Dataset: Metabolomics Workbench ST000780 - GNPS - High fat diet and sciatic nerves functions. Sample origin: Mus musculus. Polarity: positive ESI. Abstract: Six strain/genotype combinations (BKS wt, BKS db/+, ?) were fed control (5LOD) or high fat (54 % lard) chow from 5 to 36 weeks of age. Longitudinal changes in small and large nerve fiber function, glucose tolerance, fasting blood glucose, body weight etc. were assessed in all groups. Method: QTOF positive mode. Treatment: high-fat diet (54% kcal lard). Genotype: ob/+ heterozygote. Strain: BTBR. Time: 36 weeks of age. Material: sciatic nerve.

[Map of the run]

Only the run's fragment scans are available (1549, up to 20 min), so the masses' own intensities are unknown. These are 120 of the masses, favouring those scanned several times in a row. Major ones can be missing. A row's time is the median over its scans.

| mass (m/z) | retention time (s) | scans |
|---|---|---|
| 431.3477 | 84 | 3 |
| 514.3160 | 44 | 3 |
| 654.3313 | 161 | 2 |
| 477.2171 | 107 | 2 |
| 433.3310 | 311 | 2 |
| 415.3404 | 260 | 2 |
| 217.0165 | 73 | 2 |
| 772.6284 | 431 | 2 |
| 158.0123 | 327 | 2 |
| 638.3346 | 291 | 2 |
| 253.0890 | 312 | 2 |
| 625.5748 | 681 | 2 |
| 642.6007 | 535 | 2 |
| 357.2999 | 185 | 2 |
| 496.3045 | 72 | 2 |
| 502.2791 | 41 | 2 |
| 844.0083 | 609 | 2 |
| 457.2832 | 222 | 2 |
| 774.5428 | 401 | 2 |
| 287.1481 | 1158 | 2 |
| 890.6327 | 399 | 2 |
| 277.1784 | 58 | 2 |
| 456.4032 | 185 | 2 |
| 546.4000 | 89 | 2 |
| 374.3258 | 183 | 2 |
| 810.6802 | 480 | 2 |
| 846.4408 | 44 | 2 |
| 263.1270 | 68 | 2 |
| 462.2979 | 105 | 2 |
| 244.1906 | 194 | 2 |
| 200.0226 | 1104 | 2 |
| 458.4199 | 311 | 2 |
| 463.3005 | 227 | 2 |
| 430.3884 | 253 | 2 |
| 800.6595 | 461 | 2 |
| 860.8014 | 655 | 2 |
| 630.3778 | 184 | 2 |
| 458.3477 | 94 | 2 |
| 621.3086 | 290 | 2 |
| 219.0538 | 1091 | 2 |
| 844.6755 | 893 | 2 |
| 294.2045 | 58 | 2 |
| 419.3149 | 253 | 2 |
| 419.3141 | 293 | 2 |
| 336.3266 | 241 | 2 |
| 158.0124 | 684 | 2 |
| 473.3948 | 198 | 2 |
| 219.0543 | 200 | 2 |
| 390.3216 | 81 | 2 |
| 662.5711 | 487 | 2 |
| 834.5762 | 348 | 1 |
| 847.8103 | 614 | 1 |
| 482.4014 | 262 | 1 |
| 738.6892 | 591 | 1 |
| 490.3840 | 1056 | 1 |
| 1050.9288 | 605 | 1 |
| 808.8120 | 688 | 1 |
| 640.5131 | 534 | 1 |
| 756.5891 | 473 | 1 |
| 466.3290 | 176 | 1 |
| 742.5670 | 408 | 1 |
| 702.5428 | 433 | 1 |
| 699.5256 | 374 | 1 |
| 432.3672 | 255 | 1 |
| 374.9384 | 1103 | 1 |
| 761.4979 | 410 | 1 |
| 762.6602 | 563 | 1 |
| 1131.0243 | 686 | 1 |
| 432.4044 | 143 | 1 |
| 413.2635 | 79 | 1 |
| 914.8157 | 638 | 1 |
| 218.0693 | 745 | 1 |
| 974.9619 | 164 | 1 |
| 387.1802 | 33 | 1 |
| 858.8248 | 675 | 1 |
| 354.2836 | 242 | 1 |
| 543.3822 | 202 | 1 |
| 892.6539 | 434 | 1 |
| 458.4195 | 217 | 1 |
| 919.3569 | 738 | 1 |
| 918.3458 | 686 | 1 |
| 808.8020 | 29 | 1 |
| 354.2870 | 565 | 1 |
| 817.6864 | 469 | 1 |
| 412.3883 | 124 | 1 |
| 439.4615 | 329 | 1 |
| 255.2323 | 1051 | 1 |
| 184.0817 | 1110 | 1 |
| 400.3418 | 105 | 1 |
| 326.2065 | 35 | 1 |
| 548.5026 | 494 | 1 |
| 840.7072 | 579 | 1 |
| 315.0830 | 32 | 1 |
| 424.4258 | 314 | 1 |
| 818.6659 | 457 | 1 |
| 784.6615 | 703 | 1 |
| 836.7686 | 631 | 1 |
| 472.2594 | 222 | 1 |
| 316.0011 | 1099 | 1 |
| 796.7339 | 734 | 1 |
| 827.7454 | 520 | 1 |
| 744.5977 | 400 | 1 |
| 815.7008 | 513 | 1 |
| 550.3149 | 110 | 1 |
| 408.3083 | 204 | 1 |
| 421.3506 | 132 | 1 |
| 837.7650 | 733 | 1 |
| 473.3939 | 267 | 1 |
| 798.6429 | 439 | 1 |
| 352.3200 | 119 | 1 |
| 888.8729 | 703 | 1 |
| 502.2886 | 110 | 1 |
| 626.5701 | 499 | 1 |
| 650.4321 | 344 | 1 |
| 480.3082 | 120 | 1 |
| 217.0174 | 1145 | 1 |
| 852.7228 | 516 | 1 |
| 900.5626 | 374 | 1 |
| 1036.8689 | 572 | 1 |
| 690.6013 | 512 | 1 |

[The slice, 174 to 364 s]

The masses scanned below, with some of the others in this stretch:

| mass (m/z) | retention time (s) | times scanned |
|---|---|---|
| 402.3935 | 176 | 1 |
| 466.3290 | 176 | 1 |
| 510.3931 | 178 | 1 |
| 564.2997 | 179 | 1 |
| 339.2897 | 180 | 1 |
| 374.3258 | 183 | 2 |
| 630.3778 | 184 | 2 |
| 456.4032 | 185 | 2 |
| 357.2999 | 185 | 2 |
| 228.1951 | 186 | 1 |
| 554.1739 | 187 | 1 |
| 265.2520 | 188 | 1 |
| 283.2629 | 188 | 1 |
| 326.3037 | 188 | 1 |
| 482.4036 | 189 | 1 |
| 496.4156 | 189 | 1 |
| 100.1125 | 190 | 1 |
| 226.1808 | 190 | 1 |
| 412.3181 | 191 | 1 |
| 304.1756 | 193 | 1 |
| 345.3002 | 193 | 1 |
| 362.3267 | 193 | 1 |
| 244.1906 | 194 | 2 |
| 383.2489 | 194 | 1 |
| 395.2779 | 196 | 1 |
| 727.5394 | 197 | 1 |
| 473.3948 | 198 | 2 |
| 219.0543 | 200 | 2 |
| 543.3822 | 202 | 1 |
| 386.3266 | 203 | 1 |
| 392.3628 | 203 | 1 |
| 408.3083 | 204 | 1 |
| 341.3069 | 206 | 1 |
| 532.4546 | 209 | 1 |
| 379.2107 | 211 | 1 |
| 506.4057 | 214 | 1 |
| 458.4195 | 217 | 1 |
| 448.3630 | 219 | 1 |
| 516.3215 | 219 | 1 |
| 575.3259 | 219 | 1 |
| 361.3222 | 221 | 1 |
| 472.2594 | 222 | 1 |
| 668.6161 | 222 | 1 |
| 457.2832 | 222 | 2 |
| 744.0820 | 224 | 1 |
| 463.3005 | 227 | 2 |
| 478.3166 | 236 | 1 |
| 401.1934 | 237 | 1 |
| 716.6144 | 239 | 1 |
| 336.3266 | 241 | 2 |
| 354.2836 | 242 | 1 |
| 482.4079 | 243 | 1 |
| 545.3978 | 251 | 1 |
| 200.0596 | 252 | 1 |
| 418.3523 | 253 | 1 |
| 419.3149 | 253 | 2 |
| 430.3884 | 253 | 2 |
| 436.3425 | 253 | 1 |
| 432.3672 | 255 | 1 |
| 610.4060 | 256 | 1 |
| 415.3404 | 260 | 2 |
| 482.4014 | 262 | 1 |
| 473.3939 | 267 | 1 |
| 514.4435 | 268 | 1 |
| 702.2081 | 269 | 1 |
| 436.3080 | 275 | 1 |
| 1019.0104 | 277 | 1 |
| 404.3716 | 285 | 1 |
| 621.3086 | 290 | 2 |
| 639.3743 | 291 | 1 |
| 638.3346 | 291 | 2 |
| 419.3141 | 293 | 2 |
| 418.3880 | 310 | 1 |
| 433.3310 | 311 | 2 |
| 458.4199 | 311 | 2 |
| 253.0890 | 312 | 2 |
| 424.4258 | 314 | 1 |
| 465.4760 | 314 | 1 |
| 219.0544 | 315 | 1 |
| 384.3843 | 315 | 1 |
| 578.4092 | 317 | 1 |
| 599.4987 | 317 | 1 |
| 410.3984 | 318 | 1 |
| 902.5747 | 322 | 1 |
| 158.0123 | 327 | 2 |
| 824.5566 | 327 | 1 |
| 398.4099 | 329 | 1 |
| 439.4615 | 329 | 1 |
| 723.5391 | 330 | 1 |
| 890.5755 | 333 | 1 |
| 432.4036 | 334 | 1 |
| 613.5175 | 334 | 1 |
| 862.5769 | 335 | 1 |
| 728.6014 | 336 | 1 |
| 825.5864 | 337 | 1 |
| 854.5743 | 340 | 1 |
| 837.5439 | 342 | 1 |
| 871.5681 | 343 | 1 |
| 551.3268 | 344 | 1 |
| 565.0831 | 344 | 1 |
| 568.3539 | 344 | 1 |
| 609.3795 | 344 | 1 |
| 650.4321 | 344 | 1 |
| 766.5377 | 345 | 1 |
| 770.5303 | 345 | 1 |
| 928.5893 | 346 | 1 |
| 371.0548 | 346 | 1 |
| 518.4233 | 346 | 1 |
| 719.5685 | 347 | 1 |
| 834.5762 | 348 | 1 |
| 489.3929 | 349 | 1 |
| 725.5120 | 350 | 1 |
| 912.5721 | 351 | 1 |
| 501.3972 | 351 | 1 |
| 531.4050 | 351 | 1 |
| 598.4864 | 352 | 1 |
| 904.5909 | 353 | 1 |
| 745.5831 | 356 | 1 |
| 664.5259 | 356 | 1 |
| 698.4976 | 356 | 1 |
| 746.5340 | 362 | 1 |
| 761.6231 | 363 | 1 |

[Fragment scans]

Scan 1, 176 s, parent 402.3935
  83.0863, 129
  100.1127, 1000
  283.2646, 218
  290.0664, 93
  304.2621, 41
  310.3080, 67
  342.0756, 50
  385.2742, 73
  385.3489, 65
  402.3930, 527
Ion formula C24H52NO3+; adduct and structure open. This scan alone may not settle the call.
Fragment ions: 402.3930 = precursor | 100.1127 = C6H14N+ | 83.0863 = C6H11+

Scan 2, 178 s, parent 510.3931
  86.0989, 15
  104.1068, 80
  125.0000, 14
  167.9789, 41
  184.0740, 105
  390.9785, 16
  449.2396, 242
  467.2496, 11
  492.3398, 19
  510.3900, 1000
Ion formula C26H57NO6P+; adduct and structure open.

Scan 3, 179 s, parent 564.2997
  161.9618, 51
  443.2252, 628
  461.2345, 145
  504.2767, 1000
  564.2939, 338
Ranked ion formulas (unconfirmed): C30H46NO7S+ 0.08.

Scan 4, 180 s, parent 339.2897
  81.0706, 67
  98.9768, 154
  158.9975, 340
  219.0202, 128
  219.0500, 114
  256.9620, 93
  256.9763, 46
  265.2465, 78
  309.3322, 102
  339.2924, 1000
By mass alone: 81.0706 C6H9+.

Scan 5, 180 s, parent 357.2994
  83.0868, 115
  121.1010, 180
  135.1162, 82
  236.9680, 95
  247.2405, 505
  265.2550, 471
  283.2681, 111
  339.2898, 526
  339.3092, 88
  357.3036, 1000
Neutral losses: H2O to 339.2898. By mass alone: 121.1010 C9H13+.

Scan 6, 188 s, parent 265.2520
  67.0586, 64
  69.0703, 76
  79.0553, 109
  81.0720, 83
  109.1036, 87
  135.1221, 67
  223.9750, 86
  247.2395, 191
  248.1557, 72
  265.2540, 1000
Ion formula C18H33O+; adduct and structure open. Possibly formed in the source.

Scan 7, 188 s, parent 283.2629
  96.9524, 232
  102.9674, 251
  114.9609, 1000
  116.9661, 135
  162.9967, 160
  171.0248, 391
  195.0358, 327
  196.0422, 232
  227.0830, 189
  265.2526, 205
Ion formula C18H35O2+; adduct and structure open. Some main peaks are unassigned, so the spectrum may be mixed.

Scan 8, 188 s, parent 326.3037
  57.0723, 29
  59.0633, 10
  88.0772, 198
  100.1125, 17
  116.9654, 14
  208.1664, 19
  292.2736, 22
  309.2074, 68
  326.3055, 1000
Ion formula probably C20H40NO2+. This scan alone may not settle the call.

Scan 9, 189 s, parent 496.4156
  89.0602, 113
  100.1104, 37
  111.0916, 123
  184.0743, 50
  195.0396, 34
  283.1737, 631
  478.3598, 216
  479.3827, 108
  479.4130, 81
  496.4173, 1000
By mass alone: 111.0916 C6H11N2+, 89.0602 C4H9O2+.

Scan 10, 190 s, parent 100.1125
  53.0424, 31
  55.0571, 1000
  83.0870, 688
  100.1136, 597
Ion formula C6H14N+; adduct and structure open.

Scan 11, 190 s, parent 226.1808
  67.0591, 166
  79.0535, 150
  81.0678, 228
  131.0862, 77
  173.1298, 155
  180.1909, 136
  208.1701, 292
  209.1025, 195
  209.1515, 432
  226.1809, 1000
Ion formula C13H24NO2+; adduct and structure open. This scan alone may not settle the call.

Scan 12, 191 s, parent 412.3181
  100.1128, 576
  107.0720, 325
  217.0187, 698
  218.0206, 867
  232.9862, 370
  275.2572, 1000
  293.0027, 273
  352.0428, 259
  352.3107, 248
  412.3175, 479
By mass alone: 100.1128 C6H14N+.

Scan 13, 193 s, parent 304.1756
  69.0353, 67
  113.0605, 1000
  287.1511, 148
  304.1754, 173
Tentatively C=C(C)C(=O)OCCOCCOCCOC(=O)C(=C)C or a related isomer (C14H22O6, [M+NH4]+). Class: Carboxylic acids and derivatives.
Structure candidates for C14H22O6 [M+NH4]+, most likely first: C=C(C)C(=O)OCCOCCOCCOC(=O)C(=C)C: 47% | none of these: 53%
Fragment ions: 304.1754 = precursor | 287.1511 = C14H23O6+ (NH3 lost) | 113.0605 = C6H9O2+

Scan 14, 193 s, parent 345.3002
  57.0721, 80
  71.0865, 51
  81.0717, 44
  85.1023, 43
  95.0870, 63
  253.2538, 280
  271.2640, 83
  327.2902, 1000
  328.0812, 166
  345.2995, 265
A weak lead: MG 17:0, C20H40O4, [M+H]+.
Fragment ions: 345.2995 = precursor | 327.2902 = C20H39O3+ (H2O lost) | 271.2640 = C17H35O2+ (C3H6O2 lost) | 253.2538 = C17H33O+ (C3H8O3 lost) | 85.1023 = C6H13+ | 71.0865 = C5H11+

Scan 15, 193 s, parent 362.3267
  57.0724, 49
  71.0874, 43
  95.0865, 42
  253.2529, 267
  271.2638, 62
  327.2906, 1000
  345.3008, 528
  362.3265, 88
Comes out with scan 14, and the two masses fit one molecule, C20H40O4, as [M+H]+ there and [M+NH4]+ here. Likely the lipid MG 17:0 (C20H40O4, [M+NH4]+).
Fragment ions: 362.3265 = precursor | 345.3008 = C20H41O4+ (NH3 lost) | 327.2906 = C20H39O3+ (H2O + NH3 lost) | 271.2638 = C17H35O2+ (C3H9NO2 lost) | 253.2529 = C17H33O+ | 95.0865 = C7H11+

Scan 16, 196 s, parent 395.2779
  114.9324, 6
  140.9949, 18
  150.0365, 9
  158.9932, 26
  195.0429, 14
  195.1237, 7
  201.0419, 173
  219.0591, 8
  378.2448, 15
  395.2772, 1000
Ion formula probably C21H40NaO5+. This ion alone may not settle the call.

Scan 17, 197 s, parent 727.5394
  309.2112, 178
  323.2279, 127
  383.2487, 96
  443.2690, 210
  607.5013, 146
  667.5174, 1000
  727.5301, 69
Ranked ion formulas (unconfirmed): C38H81O8P2+ 0.21.

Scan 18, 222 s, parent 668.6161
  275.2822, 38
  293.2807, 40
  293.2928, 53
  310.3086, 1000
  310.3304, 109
Ion formula C41H82NO5+; adduct and structure open. This scan alone may not settle the call.

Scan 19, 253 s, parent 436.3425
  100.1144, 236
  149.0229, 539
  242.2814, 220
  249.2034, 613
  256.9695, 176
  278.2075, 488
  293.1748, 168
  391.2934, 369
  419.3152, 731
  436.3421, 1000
Ion formula C26H46NO4+; adduct and structure open.

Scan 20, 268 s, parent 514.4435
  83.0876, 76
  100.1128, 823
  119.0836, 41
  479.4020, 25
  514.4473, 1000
Ion formula probably C30H60NO5+. This scan alone may not settle the call.
Fragment ions: 514.4473 = precursor | 100.1128 = C6H14N+

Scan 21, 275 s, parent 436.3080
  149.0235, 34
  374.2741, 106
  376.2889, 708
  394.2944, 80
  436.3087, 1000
Neutral losses: C2H4O2 to 376.2889. Ranked ion formulas (unconfirmed): C22H46NO5S+ 0.31.

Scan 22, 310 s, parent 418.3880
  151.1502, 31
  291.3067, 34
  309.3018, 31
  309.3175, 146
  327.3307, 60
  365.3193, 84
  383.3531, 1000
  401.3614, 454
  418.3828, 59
A weak lead: MG 21:0, C24H48O4, [M+NH4]+.
Fragment ions: 401.3614 = C24H49O4+ (NH3 lost) | 383.3531 = C24H47O3+ (H2O + NH3 lost) | 309.3175 = C21H41O+

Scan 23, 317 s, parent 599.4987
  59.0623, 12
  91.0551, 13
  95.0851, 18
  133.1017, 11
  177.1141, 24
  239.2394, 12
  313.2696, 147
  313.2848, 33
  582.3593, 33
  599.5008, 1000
By mass alone: 133.1017 C10H13+, 95.0851 C7H11+, 91.0551 C7H7+.

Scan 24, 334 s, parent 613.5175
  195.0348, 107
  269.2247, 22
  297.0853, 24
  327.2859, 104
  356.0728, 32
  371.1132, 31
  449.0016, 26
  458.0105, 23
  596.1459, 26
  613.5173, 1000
Ion formula probably C40H69O4+.

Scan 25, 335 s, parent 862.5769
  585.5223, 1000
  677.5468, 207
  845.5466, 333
Likely the lipid PI O-36:4 (C45H81O12P, [M+NH4]+). This scan alone may not settle the call.
Fragment ions: 677.5468 = C38H78O7P+ | 585.5223 = C39H69O3+

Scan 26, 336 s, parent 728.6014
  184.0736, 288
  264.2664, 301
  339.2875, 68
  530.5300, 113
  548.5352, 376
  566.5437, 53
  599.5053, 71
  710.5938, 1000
Lipid HexCer 36:1;O2 (C42H81NO8, [M+H]+); chains and positions are not fixed.
Fragment ions: 710.5938 = C42H80NO7+ (H2O lost) | 599.5053 = C39H67O4+ | 548.5352 = C40H68+• | 530.5300 = C36H68NO+

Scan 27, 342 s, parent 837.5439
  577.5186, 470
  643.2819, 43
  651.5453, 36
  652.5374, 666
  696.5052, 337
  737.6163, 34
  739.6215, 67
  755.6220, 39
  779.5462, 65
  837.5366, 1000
Ion formula probably C46H79NO10P+. What was isolated is the M+1 isotope of that ion.

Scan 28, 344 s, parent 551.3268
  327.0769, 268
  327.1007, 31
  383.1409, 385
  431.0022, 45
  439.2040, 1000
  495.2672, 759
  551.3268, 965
[M+H]+ of C34H47O4P; best candidate, uncertain: bis(2,4-ditert-butylphenyl) phenyl phosphate, CC(C)(C)c1ccc(OP(=O)(Oc2ccccc2)Oc2ccc(C(C)(C)C)cc2C(C)(C)C)c(C(C)(C)C)c1.
Structure candidates for C34H47O4P [M+H]+, most likely first: bis(2,4-ditert-butylphenyl) phenyl phosphate, CC(C)(C)c1ccc(OP(=O)(Oc2ccccc2)Oc2ccc(C(C)(C)C)cc2C(C)(C)C)c(C(C)(C)C)c1: 55% | none of these: 45%
Fragment ions: 551.3268 = precursor | 495.2672 = C30H40O4P+ (C4H8 lost) | 439.2040 = C26H32O4P+ | 383.1409 = C22H24O4P+ | 327.0769 = C18H16O4P+

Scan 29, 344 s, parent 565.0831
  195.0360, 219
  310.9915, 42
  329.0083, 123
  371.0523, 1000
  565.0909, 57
Ranked ion formulas (unconfirmed): C19H28NaO14P2+ 0.15.

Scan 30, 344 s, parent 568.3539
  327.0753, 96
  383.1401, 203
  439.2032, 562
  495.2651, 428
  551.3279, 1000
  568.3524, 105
Elutes with scan 28, and together they fit one molecule, C34H47O4P, as [M+H]+ there and [M+NH4]+ here. So this ion is probably C34H51NO4P+.
Structure candidates for C34H47O4P [M+NH4]+, most likely first: bis(2,4-ditert-butylphenyl) phenyl phosphate, CC(C)(C)c1ccc(OP(=O)(Oc2ccccc2)Oc2ccc(C(C)(C)C)cc2C(C)(C)C)c(C(C)(C)C)c1: 22% | CC(C)(C)c1ccc(OP(=O)(Oc2ccc(C(C)(C)C)cc2)Oc2ccc(C(C)(C)C)cc2C(C)(C)C)cc1 (in silico): 12% | none of these: 66%
Fragment ions: 568.3524 = precursor | 551.3279 = C34H48O4P+ (NH3 lost) | 495.2651 = C30H40O4P+ (C4H11N lost) | 439.2032 = C26H32O4P+ | 383.1401 = C22H24O4P+

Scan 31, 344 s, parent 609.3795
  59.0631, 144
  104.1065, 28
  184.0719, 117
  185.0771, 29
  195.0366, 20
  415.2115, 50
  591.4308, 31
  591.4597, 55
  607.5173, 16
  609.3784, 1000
Ion formula probably C36H54N2O4P+. This ion alone may not settle the call.

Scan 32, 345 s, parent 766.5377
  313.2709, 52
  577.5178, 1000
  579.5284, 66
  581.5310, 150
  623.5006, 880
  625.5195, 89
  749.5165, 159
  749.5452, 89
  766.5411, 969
Ion formula probably C43H77NO8P+.
Fragment ions: 766.5411 = precursor | 749.5165 = C43H74O8P+ (NH3 lost) | 625.5195 = C41H69O4+ | 581.5310 = C40H69O2+ | 577.5178 = C37H69O4+

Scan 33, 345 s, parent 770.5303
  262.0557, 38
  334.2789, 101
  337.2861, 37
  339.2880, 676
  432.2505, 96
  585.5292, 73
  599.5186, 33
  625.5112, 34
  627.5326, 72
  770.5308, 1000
A weak lead: PS O-36:4, C42H76NO9P, [M+H]+.
Fragment ions: 770.5308 = precursor | 627.5326 = C41H71O4+ | 599.5186 = C36H72O4P+ | 585.5292 = C39H69O3+ | 432.2505 = C21H39NO6P+ | 339.2880 = C21H39O3+ | 337.2861 = C18H42O3P+

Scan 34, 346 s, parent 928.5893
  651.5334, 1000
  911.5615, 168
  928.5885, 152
A weak lead: PI 40:6, C49H83O13P, [M+NH4]+.
Fragment ions: 928.5885 = precursor | 911.5615 = C49H84O13P+ (NH3 lost)

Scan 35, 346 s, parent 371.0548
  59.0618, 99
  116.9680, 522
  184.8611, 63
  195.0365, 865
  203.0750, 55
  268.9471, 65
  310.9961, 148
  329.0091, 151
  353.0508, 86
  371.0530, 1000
Reads as metal adduct ion.

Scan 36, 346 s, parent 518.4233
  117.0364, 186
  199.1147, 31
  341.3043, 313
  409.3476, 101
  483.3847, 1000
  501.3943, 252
Ranked ion formulas (unconfirmed): C29H60NO4S+ 0.56. If C29H60NO4S+: peaks explained: 483.3847 C29H55O3S+, 341.3043 C21H41O3+, 117.0364 C5H9OS+.

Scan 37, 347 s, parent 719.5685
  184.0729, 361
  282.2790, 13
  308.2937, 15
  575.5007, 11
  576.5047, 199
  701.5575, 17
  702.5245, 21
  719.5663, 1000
Ion formula probably C39H80N2O7P+.
Fragment ions: 719.5663 = precursor | 701.5575 = C39H78N2O6P+ (H2O lost) | 308.2937 = C20H38NO+ | 184.0729 = C5H15NO4P+

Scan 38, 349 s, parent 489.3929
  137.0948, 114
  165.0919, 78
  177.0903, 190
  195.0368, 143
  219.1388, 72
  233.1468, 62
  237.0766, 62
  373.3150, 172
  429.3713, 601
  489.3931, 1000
Ion formula probably C31H53O4+. This scan alone may not settle the call.
Fragment ions: 489.3931 = precursor | 429.3713 = C29H49O2+ (C2H4O2 lost) | 219.1388 = C14H19O2+ | 177.0903 = C11H13O2+ | 165.0919 = C10H13O2+

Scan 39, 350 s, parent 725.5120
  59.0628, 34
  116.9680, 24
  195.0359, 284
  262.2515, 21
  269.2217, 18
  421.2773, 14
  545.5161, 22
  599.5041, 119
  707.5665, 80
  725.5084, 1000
C41H74O8P+; most likely C41H73O8P as [M+H]+. No structure assigned.
Structure candidates for C41H73O8P [M+H]+, most likely first: CCCCCC=CCC=CCC=CCC=CCCCC(=O)OC(COC(=O)CCCCCCCCCCCCCCC)COP(=O)(O)OCC: 46% | CCCCCC=CCC=CCCCCCCCC(=O)OCC(COP(=O)(O)OCC)OC(=O)CCCCCCCC=CCC=CCCCCC: 11% | none of these: 43%
Fragment ions: 725.5084 = precursor | 599.5041 = C39H67O4+ | 545.5161 = C33H69O5+

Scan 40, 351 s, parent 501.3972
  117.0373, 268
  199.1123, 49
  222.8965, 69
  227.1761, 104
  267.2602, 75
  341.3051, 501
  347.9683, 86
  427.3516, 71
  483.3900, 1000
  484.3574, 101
Neutral losses: H2O to 483.3900. Ranked ion formulas (unconfirmed): C29H57O4S+ 0.26.

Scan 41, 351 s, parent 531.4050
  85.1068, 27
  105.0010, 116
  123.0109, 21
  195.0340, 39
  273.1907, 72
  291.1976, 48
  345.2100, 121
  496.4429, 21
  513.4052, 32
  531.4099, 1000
Tentatively CCCCCCCCCCCCOC(=O)CCSCCC(=O)OCCCCCCC(O)CCCCC or a related isomer (C30H58O5S, [M+H]+). This scan alone may not settle the call.
Structure candidates for C30H58O5S [M+H]+, most likely first: CCCCCCCCCCCCOC(=O)CCSCCC(=O)OCCCCCCC(O)CCCCC: 12% | Didodecyl 3,3'-sulphinylbispropionate, CCCCCCCCCCCCOC(=O)CC[S+]([O-])CCC(=O)OCCCCCCCCCCCC: 10% | none of these: 78%
Fragment ions: 531.4099 = precursor | 345.2100 = C18H33O4S+ | 123.0109 = C3H7O3S+ | 105.0010 = C3H5O2S+

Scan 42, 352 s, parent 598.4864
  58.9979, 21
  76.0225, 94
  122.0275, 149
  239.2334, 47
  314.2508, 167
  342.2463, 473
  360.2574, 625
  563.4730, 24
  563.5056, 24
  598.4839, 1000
Ion formula probably C35H68NO4S+. Class: Carboxylic acids and derivatives.
Structure candidates for C35H67NO4S [M+H]+, most likely first: 2-[di(hexadecanoyl)amino]-3-sulfanylpropanoic acid, CCCCCCCCCCCCCCCC(=O)N(C(=O)CCCCCCCCCCCCCCC)C(CS)C(=O)O: 24% | 2-(hexadecanoylamino)-3-hexadecanoylsulfanylpropanoic acid, CCCCCCCCCCCCCCCC(=O)NC(CSC(=O)CCCCCCCCCCCCCCC)C(=O)O: 13% | none of these: 63%
Fragment ions: 598.4839 = precursor | 360.2574 = C19H38NO3S+ | 342.2463 = C19H36NO2S+ | 314.2508 = C18H36NOS+ | 122.0275 = C3H8NO2S+ | 76.0225 = C2H6NS+

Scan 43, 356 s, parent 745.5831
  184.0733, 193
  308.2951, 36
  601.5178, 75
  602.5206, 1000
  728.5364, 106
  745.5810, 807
Ranked ion formulas (unconfirmed): C41H82N2O7P+ 0.19.

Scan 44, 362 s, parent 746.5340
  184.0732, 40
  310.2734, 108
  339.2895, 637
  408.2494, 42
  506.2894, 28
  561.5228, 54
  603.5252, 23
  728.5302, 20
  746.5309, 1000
A weak lead: PS O-34:2, C40H76NO9P, [M+H]+.
Fragment ions: 746.5309 = precursor | 561.5228 = C37H69O3+ | 506.2894 = C24H45NO8P+ | 408.2494 = C19H39NO6P+ | 339.2895 = C21H39O3+ | 310.2734 = C19H36NO2+ | 184.0732 = C5H15NO4P+

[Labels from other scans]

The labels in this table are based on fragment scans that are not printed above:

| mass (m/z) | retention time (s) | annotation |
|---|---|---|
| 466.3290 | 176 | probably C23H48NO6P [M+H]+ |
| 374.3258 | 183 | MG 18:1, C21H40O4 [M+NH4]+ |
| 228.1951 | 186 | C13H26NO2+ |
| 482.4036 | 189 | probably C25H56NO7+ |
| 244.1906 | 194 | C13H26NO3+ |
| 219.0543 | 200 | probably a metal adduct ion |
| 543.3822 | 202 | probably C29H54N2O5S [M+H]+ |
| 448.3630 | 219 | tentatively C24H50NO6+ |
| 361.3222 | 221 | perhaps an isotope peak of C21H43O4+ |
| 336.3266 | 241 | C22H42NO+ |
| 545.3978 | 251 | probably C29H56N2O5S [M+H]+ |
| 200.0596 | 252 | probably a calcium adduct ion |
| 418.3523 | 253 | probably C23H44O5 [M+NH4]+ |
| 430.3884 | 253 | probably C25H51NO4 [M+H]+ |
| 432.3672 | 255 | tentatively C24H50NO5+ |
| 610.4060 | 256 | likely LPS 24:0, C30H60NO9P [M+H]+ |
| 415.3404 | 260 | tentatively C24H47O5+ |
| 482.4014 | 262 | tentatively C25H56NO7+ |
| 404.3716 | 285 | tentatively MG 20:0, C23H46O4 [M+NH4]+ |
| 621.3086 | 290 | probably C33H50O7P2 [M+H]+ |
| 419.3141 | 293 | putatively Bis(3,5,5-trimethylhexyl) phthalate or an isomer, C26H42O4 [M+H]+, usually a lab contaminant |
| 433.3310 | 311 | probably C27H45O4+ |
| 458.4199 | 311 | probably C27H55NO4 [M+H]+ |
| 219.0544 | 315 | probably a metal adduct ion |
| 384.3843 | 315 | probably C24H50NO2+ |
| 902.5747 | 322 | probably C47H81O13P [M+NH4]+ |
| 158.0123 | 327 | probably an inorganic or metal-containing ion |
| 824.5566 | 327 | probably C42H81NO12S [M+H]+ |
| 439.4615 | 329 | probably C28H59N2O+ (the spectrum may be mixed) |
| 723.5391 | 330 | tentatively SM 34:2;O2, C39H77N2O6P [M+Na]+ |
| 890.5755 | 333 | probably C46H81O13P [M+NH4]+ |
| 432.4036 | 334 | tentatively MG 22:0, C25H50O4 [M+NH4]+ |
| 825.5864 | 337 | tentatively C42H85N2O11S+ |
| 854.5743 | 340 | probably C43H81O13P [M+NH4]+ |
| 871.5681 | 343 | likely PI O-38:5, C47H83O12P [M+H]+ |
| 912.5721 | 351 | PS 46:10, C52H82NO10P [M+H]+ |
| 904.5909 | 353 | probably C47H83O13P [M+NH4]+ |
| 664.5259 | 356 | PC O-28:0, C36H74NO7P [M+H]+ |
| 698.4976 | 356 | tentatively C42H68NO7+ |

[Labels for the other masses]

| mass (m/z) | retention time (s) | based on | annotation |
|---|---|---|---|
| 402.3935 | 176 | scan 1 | probably C24H52NO3+ |
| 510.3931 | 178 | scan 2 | probably C26H57NO6P+ |
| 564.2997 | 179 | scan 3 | no label |
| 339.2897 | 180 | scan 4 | no label |
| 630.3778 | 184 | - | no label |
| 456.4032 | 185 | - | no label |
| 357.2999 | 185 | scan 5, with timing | probably [M+H]+ of the molecule that gives 374.3258 (MG 18:1) |
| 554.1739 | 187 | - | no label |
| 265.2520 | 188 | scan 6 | probably C18H33O+ |
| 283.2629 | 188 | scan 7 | probably C18H35O2+ (the spectrum may be mixed) |
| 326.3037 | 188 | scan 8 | tentatively C20H40NO2+ |
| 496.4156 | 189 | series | likely an ethoxylated polymer, in a series with steps of C2H4O |
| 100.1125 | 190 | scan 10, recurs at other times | probably C6H14N+ (perhaps background, or a peak's tail) |
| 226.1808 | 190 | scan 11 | probably C13H24NO2+ |
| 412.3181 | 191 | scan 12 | no label |
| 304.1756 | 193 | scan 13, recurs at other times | tentatively C=C(C)C(=O)OCCOCCOCCOC(=O)C(=C)C or an isomer, C14H22O6 [M+NH4]+, usually a lab contaminant (perhaps background, or a peak's tail) |
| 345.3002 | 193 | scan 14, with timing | probably [M+H]+ of the molecule that gives 362.3267 (likely MG 17:0) |
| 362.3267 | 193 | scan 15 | likely MG 17:0, C20H40O4 [M+NH4]+ |
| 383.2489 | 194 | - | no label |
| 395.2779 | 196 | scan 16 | tentatively C21H40NaO5+ |
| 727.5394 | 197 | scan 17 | no label |
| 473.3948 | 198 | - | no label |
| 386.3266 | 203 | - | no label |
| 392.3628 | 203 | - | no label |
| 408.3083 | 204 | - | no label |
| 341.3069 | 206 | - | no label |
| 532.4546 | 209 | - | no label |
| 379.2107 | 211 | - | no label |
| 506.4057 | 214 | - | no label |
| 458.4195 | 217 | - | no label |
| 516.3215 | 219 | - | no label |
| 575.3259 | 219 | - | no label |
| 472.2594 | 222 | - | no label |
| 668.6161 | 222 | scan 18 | probably C41H82NO5+ |
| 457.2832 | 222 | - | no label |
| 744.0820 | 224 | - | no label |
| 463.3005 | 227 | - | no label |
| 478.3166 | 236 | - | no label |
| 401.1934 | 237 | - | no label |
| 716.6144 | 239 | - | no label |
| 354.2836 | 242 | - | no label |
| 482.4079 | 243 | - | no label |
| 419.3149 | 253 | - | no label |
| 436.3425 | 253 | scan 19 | probably C26H46NO4+ |
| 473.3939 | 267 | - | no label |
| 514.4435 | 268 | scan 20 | tentatively C30H60NO5+ |
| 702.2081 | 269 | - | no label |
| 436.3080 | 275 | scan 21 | no label |
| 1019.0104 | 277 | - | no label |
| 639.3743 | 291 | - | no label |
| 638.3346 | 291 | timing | probably [M+NH4]+ of the molecule that gives 621.3086 (C33H50O7P2) |
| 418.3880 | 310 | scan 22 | tentatively MG 21:0, C24H48O4 [M+NH4]+ |
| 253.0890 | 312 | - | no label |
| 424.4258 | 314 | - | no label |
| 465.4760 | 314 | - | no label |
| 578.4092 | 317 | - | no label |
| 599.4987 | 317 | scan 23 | no label |
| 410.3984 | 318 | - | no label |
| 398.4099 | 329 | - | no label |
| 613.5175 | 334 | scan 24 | tentatively C40H69O4+ |
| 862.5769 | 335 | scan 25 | likely PI O-36:4, C45H81O12P [M+NH4]+ |
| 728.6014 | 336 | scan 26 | HexCer 36:1;O2, C42H81NO8 [M+H]+ |
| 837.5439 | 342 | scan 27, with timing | probably [M+H]+ of the molecule that gives 854.5743 (C43H81O13P) |
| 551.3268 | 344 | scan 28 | tentatively bis(2,4-ditert-butylphenyl) phenyl phosphate, C34H47O4P [M+H]+, usually a lab contaminant |
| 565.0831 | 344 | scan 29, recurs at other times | no label (perhaps background, or a peak's tail) |
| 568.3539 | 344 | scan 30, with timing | probably [M+NH4]+ of the molecule that gives 551.3268 (tentatively bis(2,4-ditert-butylphenyl) phenyl phosphate), usually a lab contaminant |
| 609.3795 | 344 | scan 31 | tentatively C36H54N2O4P+ |
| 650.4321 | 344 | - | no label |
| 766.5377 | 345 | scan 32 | tentatively C43H77NO8P+ |
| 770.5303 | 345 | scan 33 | tentatively PS O-36:4, C42H76NO9P [M+H]+ |
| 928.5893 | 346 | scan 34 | tentatively PI 40:6, C49H83O13P [M+NH4]+ |
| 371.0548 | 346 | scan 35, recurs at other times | probably a metal adduct ion (perhaps background, or a peak's tail) |
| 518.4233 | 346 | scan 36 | no label |
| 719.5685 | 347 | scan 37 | tentatively C39H80N2O7P+ |
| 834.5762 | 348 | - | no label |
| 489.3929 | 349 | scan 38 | tentatively C31H53O4+ |
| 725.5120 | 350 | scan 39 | probably C41H73O8P [M+H]+ |
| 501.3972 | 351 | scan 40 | no label |
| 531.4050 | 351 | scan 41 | tentatively CCCCCCCCCCCCOC(=O)CCSCCC(=O)OCCCCCCC(O)CCCCC or an isomer, C30H58O5S [M+H]+, usually a lab contaminant |
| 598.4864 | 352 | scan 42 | tentatively C35H68NO4S+ |
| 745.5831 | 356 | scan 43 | no label |
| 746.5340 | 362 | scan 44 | tentatively PS O-34:2, C40H76NO9P [M+H]+ |
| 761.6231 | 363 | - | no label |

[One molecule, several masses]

- At 183 s, 2 masses probably come from one molecule, MG 18:1 (C21H40O4): 374.3258 [M+NH4]+ and 357.2999 [M+H]+.
- At 193 s, 2 masses probably come from one molecule, likely MG 17:0 (C20H40O4): 362.3267 [M+NH4]+ and 345.3002 [M+H]+.
- At 290 s, 2 masses probably come from one molecule, C33H50O7P2: 621.3086 [M+H]+ and 638.3346 [M+NH4]+.
- At 340 s, 2 masses probably come from one molecule, C43H81O13P: 854.5743 [M+NH4]+ and 837.5439 [M+H]+.
- At 344 s, 2 masses probably come from one molecule, tentatively bis(2,4-ditert-butylphenyl) phenyl phosphate (C34H47O4P), usually a lab contaminant: 551.3268 [M+H]+ and 568.3539 [M+NH4]+.